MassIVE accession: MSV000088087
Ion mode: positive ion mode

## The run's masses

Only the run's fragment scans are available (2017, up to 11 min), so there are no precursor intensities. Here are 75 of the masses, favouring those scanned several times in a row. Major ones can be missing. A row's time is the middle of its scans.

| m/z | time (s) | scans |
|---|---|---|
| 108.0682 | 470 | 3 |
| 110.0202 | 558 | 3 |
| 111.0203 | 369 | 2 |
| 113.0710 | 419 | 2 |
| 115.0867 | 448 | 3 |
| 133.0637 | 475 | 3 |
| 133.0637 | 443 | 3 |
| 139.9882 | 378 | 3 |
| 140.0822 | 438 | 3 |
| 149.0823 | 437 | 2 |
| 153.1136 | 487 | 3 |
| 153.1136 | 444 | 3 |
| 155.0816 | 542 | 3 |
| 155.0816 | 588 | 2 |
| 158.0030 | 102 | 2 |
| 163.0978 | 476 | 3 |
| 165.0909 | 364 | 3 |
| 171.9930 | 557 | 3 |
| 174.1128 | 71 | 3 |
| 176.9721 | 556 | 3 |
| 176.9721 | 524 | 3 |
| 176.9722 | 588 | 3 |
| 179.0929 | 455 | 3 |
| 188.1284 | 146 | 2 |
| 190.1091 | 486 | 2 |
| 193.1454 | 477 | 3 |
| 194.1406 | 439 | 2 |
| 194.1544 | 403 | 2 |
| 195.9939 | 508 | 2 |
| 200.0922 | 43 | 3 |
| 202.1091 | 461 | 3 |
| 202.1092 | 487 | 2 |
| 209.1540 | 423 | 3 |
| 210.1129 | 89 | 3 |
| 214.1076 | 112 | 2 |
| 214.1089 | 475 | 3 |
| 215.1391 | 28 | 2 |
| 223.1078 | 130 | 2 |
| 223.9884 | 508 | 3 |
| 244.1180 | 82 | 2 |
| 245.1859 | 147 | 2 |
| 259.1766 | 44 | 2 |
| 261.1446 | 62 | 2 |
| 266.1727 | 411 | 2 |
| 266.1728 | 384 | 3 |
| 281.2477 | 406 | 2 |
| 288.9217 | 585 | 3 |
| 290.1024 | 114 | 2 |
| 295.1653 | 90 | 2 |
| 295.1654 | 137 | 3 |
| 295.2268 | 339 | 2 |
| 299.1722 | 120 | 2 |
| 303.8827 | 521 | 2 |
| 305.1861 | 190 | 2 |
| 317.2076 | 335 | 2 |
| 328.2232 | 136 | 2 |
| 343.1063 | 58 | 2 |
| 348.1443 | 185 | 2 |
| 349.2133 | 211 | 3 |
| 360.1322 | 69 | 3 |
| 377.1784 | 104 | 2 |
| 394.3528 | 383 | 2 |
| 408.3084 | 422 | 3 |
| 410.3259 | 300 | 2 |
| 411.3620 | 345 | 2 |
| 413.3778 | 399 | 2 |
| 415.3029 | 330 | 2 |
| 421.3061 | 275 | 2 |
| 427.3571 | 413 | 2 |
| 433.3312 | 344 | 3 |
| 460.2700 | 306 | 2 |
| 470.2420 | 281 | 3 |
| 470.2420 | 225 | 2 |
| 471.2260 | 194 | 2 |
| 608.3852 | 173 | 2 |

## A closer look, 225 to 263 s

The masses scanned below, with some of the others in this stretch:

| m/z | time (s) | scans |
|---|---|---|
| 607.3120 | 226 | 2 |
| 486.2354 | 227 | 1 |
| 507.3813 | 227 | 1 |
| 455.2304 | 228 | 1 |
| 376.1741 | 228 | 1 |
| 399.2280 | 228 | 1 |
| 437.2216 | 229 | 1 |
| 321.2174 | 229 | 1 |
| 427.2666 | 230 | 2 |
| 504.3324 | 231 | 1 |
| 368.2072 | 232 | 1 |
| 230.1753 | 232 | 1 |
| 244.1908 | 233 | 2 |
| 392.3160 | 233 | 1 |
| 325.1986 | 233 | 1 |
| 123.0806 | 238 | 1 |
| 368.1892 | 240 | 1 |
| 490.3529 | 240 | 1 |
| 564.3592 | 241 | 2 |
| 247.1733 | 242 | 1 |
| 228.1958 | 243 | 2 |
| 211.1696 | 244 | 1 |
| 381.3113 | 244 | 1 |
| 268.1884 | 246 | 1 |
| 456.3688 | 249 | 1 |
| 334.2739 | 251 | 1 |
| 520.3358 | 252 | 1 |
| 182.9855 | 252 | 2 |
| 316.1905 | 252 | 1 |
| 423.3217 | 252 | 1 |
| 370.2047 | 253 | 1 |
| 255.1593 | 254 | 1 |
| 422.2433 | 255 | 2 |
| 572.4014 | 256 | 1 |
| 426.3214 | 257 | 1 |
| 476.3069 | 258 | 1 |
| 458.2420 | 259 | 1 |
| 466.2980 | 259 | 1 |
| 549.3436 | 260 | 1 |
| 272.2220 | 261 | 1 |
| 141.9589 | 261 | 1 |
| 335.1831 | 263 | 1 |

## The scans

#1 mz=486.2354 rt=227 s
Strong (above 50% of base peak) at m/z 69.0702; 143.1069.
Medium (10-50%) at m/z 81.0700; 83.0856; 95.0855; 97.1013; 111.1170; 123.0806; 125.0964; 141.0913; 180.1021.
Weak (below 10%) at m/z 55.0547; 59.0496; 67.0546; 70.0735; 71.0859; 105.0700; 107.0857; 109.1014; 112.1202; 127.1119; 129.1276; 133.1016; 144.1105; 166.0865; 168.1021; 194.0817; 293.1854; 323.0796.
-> Low-mass fragments fit 143.1069 C8H15O2+, 141.0913 C8H13O2+, 129.1276 C8H17O+, 127.1119 C8H15O+, 125.0964 C8H13O+, 123.0806 C8H11O+, 111.1170 C8H15+, 109.1014 C8H13+, 97.1013 C7H13+, 95.0855 C7H11+, 83.0856 C6H11+, 81.0700 C6H9+, 69.0702 C5H9+, 55.0547 C4H7+. Formula: undetermined. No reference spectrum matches.

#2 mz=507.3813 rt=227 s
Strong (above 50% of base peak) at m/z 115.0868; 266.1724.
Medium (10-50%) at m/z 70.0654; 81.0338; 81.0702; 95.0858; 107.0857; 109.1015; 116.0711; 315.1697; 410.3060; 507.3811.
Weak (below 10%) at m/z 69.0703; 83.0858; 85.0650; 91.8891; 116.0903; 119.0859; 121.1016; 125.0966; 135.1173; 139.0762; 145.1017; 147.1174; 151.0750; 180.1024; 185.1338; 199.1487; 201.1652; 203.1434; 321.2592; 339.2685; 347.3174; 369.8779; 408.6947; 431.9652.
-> Low-mass fragments fit 147.1174 C11H15+, 145.1017 C11H13+, 135.1173 C10H15+, 125.0966 C8H13O+, 121.1016 C9H13+, 119.0859 C9H11+, 116.0711 C5H10NO2+, 115.0868 C5H11N2O+, 109.1015 C8H13+, 107.0857 C8H11+, 95.0858 C7H11+, 85.0650 C5H9O+, 83.0858 C6H11+, 81.0702 C6H9+, 81.0338 C5H5O+, 70.0654 C4H8N+, 69.0703 C5H9+. Formula: undetermined. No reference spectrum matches.

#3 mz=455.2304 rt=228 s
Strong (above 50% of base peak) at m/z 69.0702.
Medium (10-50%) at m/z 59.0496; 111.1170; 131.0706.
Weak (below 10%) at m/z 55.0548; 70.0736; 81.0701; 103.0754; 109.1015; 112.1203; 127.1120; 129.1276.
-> Low-mass fragments fit 131.0706 C6H11O3+, 127.1120 C8H15O+, 111.1170 C8H15+, 109.1015 C8H13+, 103.0754 C5H11O2+, 69.0702 C5H9+, 59.0496 C3H7O+, 55.0548 C4H7+. Formula: undetermined. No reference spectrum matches.

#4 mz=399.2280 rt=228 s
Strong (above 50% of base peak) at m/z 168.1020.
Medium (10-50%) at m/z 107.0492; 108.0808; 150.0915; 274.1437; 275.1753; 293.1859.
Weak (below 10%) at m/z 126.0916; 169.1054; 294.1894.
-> Ion C23H31N2O4+, likely [M+H]+ of C23H30N2O4; structure open.
Peaks: m/z 107.0492 C7H7O+ | m/z 108.0808 C7H10N+ | m/z 150.0915 C9H12NO+ | m/z 168.1020 C9H14NO2+ | m/z 274.1437 C16H20NO3+ | m/z 275.1753 C16H23N2O2+ | m/z 293.1859 C16H25N2O3+

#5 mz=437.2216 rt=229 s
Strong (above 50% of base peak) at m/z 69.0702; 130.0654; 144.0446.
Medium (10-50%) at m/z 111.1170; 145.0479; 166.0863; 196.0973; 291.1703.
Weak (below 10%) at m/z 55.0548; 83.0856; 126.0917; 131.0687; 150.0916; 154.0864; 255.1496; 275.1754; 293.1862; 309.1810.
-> Low-mass fragments fit 130.0654 C9H8N+, 126.0917 C7H12NO+, 111.1170 C8H15+, 69.0702 C5H9+. Ranked ion formulas (unconfirmed): C21H33N4O4S+ 0.34. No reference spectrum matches.

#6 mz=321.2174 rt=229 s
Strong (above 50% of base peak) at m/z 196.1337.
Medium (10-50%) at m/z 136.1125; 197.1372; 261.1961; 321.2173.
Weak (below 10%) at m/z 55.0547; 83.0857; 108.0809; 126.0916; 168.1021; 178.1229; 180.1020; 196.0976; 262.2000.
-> Best ion formula, uncertain: C18H29N2O3+.
Peaks: m/z 83.0857 C6H11+ | m/z 126.0916 C7H12NO+ | m/z 136.1125 C9H14N+ | m/z 168.1021 C9H14NO2+ | m/z 178.1229 C11H16NO+ | m/z 180.1020 C10H14NO2+ | m/z 196.0976 C10H14NO3+ | m/z 196.1337 C11H18NO2+ | m/z 261.1961 C16H25N2O+ (C2H4O2 lost) | m/z 321.2173 C18H29N2O3+ precursor

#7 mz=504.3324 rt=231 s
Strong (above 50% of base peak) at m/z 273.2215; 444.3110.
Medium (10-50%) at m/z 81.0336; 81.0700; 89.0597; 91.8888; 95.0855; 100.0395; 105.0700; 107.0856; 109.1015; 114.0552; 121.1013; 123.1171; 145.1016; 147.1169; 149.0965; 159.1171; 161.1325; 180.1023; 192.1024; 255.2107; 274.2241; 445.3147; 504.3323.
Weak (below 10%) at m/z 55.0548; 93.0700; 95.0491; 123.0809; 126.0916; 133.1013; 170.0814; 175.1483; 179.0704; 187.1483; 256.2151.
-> Ion C29H46NO6+, likely [M+H]+ of C29H45NO6; structure open. Likely class: Steroids and steroid derivatives.
Peaks: m/z 55.0548 C4H7+ | m/z 81.0336 C5H5O+ | m/z 81.0700 C6H9+ | m/z 93.0700 C7H9+ | m/z 95.0491 C6H7O+ | m/z 95.0855 C7H11+ | m/z 100.0395 C4H6NO2+ | m/z 105.0700 C8H9+ | m/z 107.0856 C8H11+ | m/z 109.1015 C8H13+ | m/z 114.0552 C5H8NO2+ | m/z 121.1013 C9H13+ | m/z 123.0809 C8H11O+ | m/z 123.1171 C9H15+ | m/z 126.0916 C7H12NO+ | m/z 133.1013 C10H13+ | m/z 145.1016 C11H13+ | m/z 147.1169 C11H15+ | m/z 149.0965 C10H13O+ | m/z 159.1171 C12H15+ | m/z 161.1325 C12H17+ | m/z 170.0814 C8H12NO3+ | m/z 175.1483 C13H19+ | m/z 179.0704 C10H11O3+ | m/z 180.1023 C10H14NO2+ | m/z 187.1483 C14H19+ | m/z 192.1024 C11H14NO2+ | m/z 255.2107 C19H27+ | m/z 273.2215 C19H29O+ | m/z 444.3110 C27H42NO4+ (C2H4O2 lost) | m/z 504.3323 C29H46NO6+ precursor

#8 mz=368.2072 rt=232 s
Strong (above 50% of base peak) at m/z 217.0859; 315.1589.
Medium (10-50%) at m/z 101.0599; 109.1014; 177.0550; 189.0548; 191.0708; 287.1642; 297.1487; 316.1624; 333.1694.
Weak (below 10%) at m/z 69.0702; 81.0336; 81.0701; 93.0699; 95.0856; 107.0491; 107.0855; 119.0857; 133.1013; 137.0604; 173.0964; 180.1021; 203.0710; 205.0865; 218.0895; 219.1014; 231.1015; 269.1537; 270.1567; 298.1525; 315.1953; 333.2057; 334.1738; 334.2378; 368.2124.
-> Ion C19H30NO6+, likely [M+NH4]+ of C19H26O6; structure open.
Peaks: m/z 69.0702 C5H9+ | m/z 81.0336 C5H5O+ | m/z 81.0701 C6H9+ | m/z 93.0699 C7H9+ | m/z 95.0856 C7H11+ | m/z 101.0599 C5H9O2+ | m/z 107.0491 C7H7O+ | m/z 107.0855 C8H11+ | m/z 109.1014 C8H13+ | m/z 119.0857 C9H11+ | m/z 133.1013 C10H13+ | m/z 137.0604 C8H9O2+ | m/z 173.0964 C12H13O+ | m/z 177.0550 C10H9O3+ | m/z 180.1021 C10H14NO2+ | m/z 189.0548 C11H9O3+ | m/z 191.0708 C11H11O3+ | m/z 205.0865 C12H13O3+ | m/z 219.1014 C13H15O3+ | m/z 269.1537 C18H21O2+ | m/z 287.1642 C18H23O3+ | m/z 297.1487 C19H21O3+ | m/z 315.1589 C19H23O4+ (2 H2O + NH3 lost) | m/z 333.1694 C19H25O5+ (H2O + NH3 lost)

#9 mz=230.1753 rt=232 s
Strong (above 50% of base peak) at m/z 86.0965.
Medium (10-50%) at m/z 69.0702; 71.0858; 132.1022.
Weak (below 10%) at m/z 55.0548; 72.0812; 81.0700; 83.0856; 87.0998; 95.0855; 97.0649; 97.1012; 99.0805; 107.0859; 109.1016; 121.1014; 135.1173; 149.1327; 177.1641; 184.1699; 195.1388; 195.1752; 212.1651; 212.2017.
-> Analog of Leu-C9:0 (CCCCCCCCC(=O)NC(CC(C)C)C(=O)O); mass difference -42.0470, -C3H6. So [M+H]+ of C12H23NO3. Most simply C3H6 fewer (shorter chain), position undetermined. Treat the relationship as a lead only.
Peaks: m/z 55.0548 C4H7+ | m/z 69.0702 C5H9+ | m/z 81.0700 C6H9+ | m/z 83.0856 C6H11+ | m/z 86.0965 C5H12N+ | m/z 95.0855 C7H11+ | m/z 97.0649 C6H9O+ | m/z 97.1012 C7H13+ | m/z 99.0805 C6H11O+ | m/z 107.0859 C8H11+ | m/z 109.1016 C8H13+ | m/z 121.1014 C9H13+ | m/z 132.1022 C6H14NO2+ (C6H10O lost) | m/z 135.1173 C10H15+ | m/z 184.1699 C11H22NO+ (CH2O2 lost) | m/z 212.1651 C12H22NO2+ (H2O lost)

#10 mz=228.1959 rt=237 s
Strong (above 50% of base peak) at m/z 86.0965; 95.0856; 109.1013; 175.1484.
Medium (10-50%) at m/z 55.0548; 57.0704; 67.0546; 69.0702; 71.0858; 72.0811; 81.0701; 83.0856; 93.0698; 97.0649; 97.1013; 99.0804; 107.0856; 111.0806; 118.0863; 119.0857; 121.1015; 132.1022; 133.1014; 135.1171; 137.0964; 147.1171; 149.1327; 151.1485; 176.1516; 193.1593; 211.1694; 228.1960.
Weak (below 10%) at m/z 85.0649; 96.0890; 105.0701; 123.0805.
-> Composition C13H26NO2+; not identified further. Likely class: Fatty Acyls.
Peaks: m/z 55.0548 C4H7+ | m/z 57.0704 C4H9+ | m/z 67.0546 C5H7+ | m/z 69.0702 C5H9+ | m/z 71.0858 C5H11+ | m/z 72.0811 C4H10N+ | m/z 81.0701 C6H9+ | m/z 83.0856 C6H11+ | m/z 85.0649 C5H9O+ | m/z 86.0965 C5H12N+ | m/z 93.0698 C7H9+ | m/z 95.0856 C7H11+ | m/z 97.0649 C6H9O+ | m/z 97.1013 C7H13+ | m/z 99.0804 C6H11O+ | m/z 105.0701 C8H9+ | m/z 107.0856 C8H11+ | m/z 109.1013 C8H13+ | m/z 111.0806 C7H11O+ | m/z 118.0863 C5H12NO2+ | m/z 119.0857 C9H11+ | m/z 121.1015 C9H13+ | m/z 123.0805 C8H11O+ | m/z 132.1022 C6H14NO2+ (C7H12 lost) | m/z 133.1014 C10H13+ | m/z 135.1171 C10H15+ | m/z 147.1171 C11H15+ | m/z 149.1327 C11H17+ | m/z 151.1485 C11H19+ (C2H7NO2 lost) | m/z 175.1484 C13H19+ (2 H2O + NH3 lost) | m/z 193.1593 C13H21O+ (H2O + NH3 lost) | m/z 211.1694 C13H23O2+ (NH3 lost) | m/z 228.1960 C13H26NO2+ precursor

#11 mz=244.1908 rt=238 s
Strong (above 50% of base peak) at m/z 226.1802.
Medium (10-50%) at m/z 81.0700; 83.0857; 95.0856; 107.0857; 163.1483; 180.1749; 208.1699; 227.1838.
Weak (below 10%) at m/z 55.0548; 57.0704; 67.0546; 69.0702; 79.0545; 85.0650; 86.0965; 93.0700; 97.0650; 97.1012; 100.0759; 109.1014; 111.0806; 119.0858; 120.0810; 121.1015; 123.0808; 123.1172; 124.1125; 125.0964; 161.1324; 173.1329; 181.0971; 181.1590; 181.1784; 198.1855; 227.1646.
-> Ion C13H26NO3+, likely [M+H]+ of C13H25NO3; structure open.
Peaks: m/z 55.0548 C4H7+ | m/z 67.0546 C5H7+ | m/z 69.0702 C5H9+ | m/z 79.0545 C6H7+ | m/z 81.0700 C6H9+ | m/z 83.0857 C6H11+ | m/z 86.0965 C5H12N+ | m/z 93.0700 C7H9+ | m/z 95.0856 C7H11+ | m/z 97.0650 C6H9O+ | m/z 97.1012 C7H13+ | m/z 100.0759 C5H10NO+ | m/z 107.0857 C8H11+ | m/z 109.1014 C8H13+ | m/z 111.0806 C7H11O+ | m/z 120.0810 C8H10N+ | m/z 121.1015 C9H13+ | m/z 123.0808 C8H11O+ | m/z 123.1172 C9H15+ | m/z 125.0964 C8H13O+ | m/z 161.1324 C12H17+ | m/z 163.1483 C12H19+ | m/z 173.1329 C13H17+ | m/z 180.1749 C12H22N+ (CH2O2 + H2O lost) | m/z 181.1590 C12H21O+ (CH5NO2 lost) | m/z 198.1855 C12H24NO+ (CH2O2 lost) | m/z 208.1699 C13H22NO+ (2 H2O lost) | m/z 226.1802 C13H24NO2+ (H2O lost)
Chance of each structure for C13H25NO3 [M+H]+: 13-amino-13-oxotridecanoic acid, NC(=O)CCCCCCCCCCCC(=O)O (in silico) 21% | not listed 79%

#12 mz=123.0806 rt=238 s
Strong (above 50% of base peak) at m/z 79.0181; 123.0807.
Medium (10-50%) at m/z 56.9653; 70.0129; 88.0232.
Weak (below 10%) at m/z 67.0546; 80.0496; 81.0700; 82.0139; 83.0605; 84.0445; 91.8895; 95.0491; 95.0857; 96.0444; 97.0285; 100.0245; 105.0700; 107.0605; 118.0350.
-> Ion C8H11O+, likely [M+H]+ of C8H10O; structure open.
Peaks: m/z 67.0546 C5H7+ (C3H4O lost) | m/z 79.0181 C5H3O+ (C3H8 lost) | m/z 81.0700 C6H9+ (C2H2O lost) | m/z 95.0491 C6H7O+ (C2H4 lost) | m/z 105.0700 C8H9+ (H2O lost) | m/z 123.0807 C8H11O+ precursor

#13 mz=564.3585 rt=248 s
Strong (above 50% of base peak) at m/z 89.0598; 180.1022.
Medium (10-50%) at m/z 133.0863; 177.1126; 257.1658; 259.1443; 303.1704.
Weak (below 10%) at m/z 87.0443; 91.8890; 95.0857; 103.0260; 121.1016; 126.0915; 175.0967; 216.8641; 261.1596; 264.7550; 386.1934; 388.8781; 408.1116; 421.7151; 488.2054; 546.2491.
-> Best ion formula, uncertain: C24H54NO13+. Likely class: Organooxygen compounds.
Peaks: m/z 87.0443 C4H7O2+ | m/z 89.0598 C4H9O2+ | m/z 95.0857 C7H11+ | m/z 121.1016 C9H13+ | m/z 133.0863 C6H13O3+ | m/z 175.0967 C8H15O4+ | m/z 177.1126 C8H17O4+ | m/z 180.1022 C10H14NO2+

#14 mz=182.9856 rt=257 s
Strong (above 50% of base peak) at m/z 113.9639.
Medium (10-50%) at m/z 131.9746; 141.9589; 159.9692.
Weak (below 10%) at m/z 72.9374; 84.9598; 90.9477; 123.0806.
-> Reads as inorganic or metal-containing ion.

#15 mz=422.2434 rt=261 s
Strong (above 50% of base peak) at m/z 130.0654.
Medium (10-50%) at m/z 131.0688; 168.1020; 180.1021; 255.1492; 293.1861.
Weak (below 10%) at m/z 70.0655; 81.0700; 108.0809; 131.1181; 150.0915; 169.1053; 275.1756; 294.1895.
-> Ion C25H32N3O3+, likely [M+H]+ of C25H31N3O3; structure open.
Peaks: m/z 108.0809 C7H10N+ | m/z 130.0654 C9H8N+ | m/z 168.1020 C9H14NO2+ | m/z 180.1021 C10H14NO2+ | m/z 255.1492 C16H19N2O+ | m/z 293.1861 C16H25N2O3+

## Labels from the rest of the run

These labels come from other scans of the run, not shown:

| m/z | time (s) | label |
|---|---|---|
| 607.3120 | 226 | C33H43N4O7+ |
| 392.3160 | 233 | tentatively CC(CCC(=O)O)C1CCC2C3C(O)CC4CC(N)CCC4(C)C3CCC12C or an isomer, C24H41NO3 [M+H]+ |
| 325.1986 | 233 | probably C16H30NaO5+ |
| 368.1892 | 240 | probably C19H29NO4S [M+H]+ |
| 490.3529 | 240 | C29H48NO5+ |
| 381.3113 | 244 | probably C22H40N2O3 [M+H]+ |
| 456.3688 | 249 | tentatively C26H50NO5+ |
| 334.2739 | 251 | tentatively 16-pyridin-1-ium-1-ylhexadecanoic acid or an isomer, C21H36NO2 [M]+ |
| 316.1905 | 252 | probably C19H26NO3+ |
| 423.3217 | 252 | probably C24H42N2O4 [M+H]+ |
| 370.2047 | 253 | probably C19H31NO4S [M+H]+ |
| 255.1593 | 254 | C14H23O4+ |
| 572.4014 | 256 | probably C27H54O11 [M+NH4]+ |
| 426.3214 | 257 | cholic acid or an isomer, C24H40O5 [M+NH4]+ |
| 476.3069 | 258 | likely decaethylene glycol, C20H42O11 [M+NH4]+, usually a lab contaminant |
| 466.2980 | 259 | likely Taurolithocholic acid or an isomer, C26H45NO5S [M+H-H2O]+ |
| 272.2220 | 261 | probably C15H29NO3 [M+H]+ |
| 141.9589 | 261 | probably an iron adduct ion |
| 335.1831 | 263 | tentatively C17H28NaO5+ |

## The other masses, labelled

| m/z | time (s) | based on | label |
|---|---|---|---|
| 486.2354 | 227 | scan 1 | no label |
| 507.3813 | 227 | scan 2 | no label |
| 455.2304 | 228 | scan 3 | no label |
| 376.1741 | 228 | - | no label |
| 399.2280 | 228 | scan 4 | probably C23H30N2O4 [M+H]+ |
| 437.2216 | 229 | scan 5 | no label |
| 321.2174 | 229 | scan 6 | tentatively C18H29N2O3+ |
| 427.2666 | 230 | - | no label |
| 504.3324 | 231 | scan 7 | probably C29H45NO6 [M+H]+ |
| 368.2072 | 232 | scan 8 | probably C19H26O6 [M+NH4]+ |
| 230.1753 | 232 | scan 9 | probably C12H23NO3 [M+H]+ |
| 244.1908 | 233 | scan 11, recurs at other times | probably C13H25NO3 [M+H]+ (perhaps background, or a peak's tail) |
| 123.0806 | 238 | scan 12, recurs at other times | probably C8H10O [M+H]+ (perhaps background, or a peak's tail) |
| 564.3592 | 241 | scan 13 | tentatively C24H54NO13+ |
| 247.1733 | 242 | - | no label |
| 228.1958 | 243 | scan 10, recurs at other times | C13H26NO2+ (perhaps background, or a peak's tail) |
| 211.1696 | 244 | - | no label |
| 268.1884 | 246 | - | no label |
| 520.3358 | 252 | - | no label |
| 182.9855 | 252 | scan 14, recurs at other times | probably an inorganic or metal-containing ion (perhaps background, or a peak's tail) |
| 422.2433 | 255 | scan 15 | probably C25H31N3O3 [M+H]+ |
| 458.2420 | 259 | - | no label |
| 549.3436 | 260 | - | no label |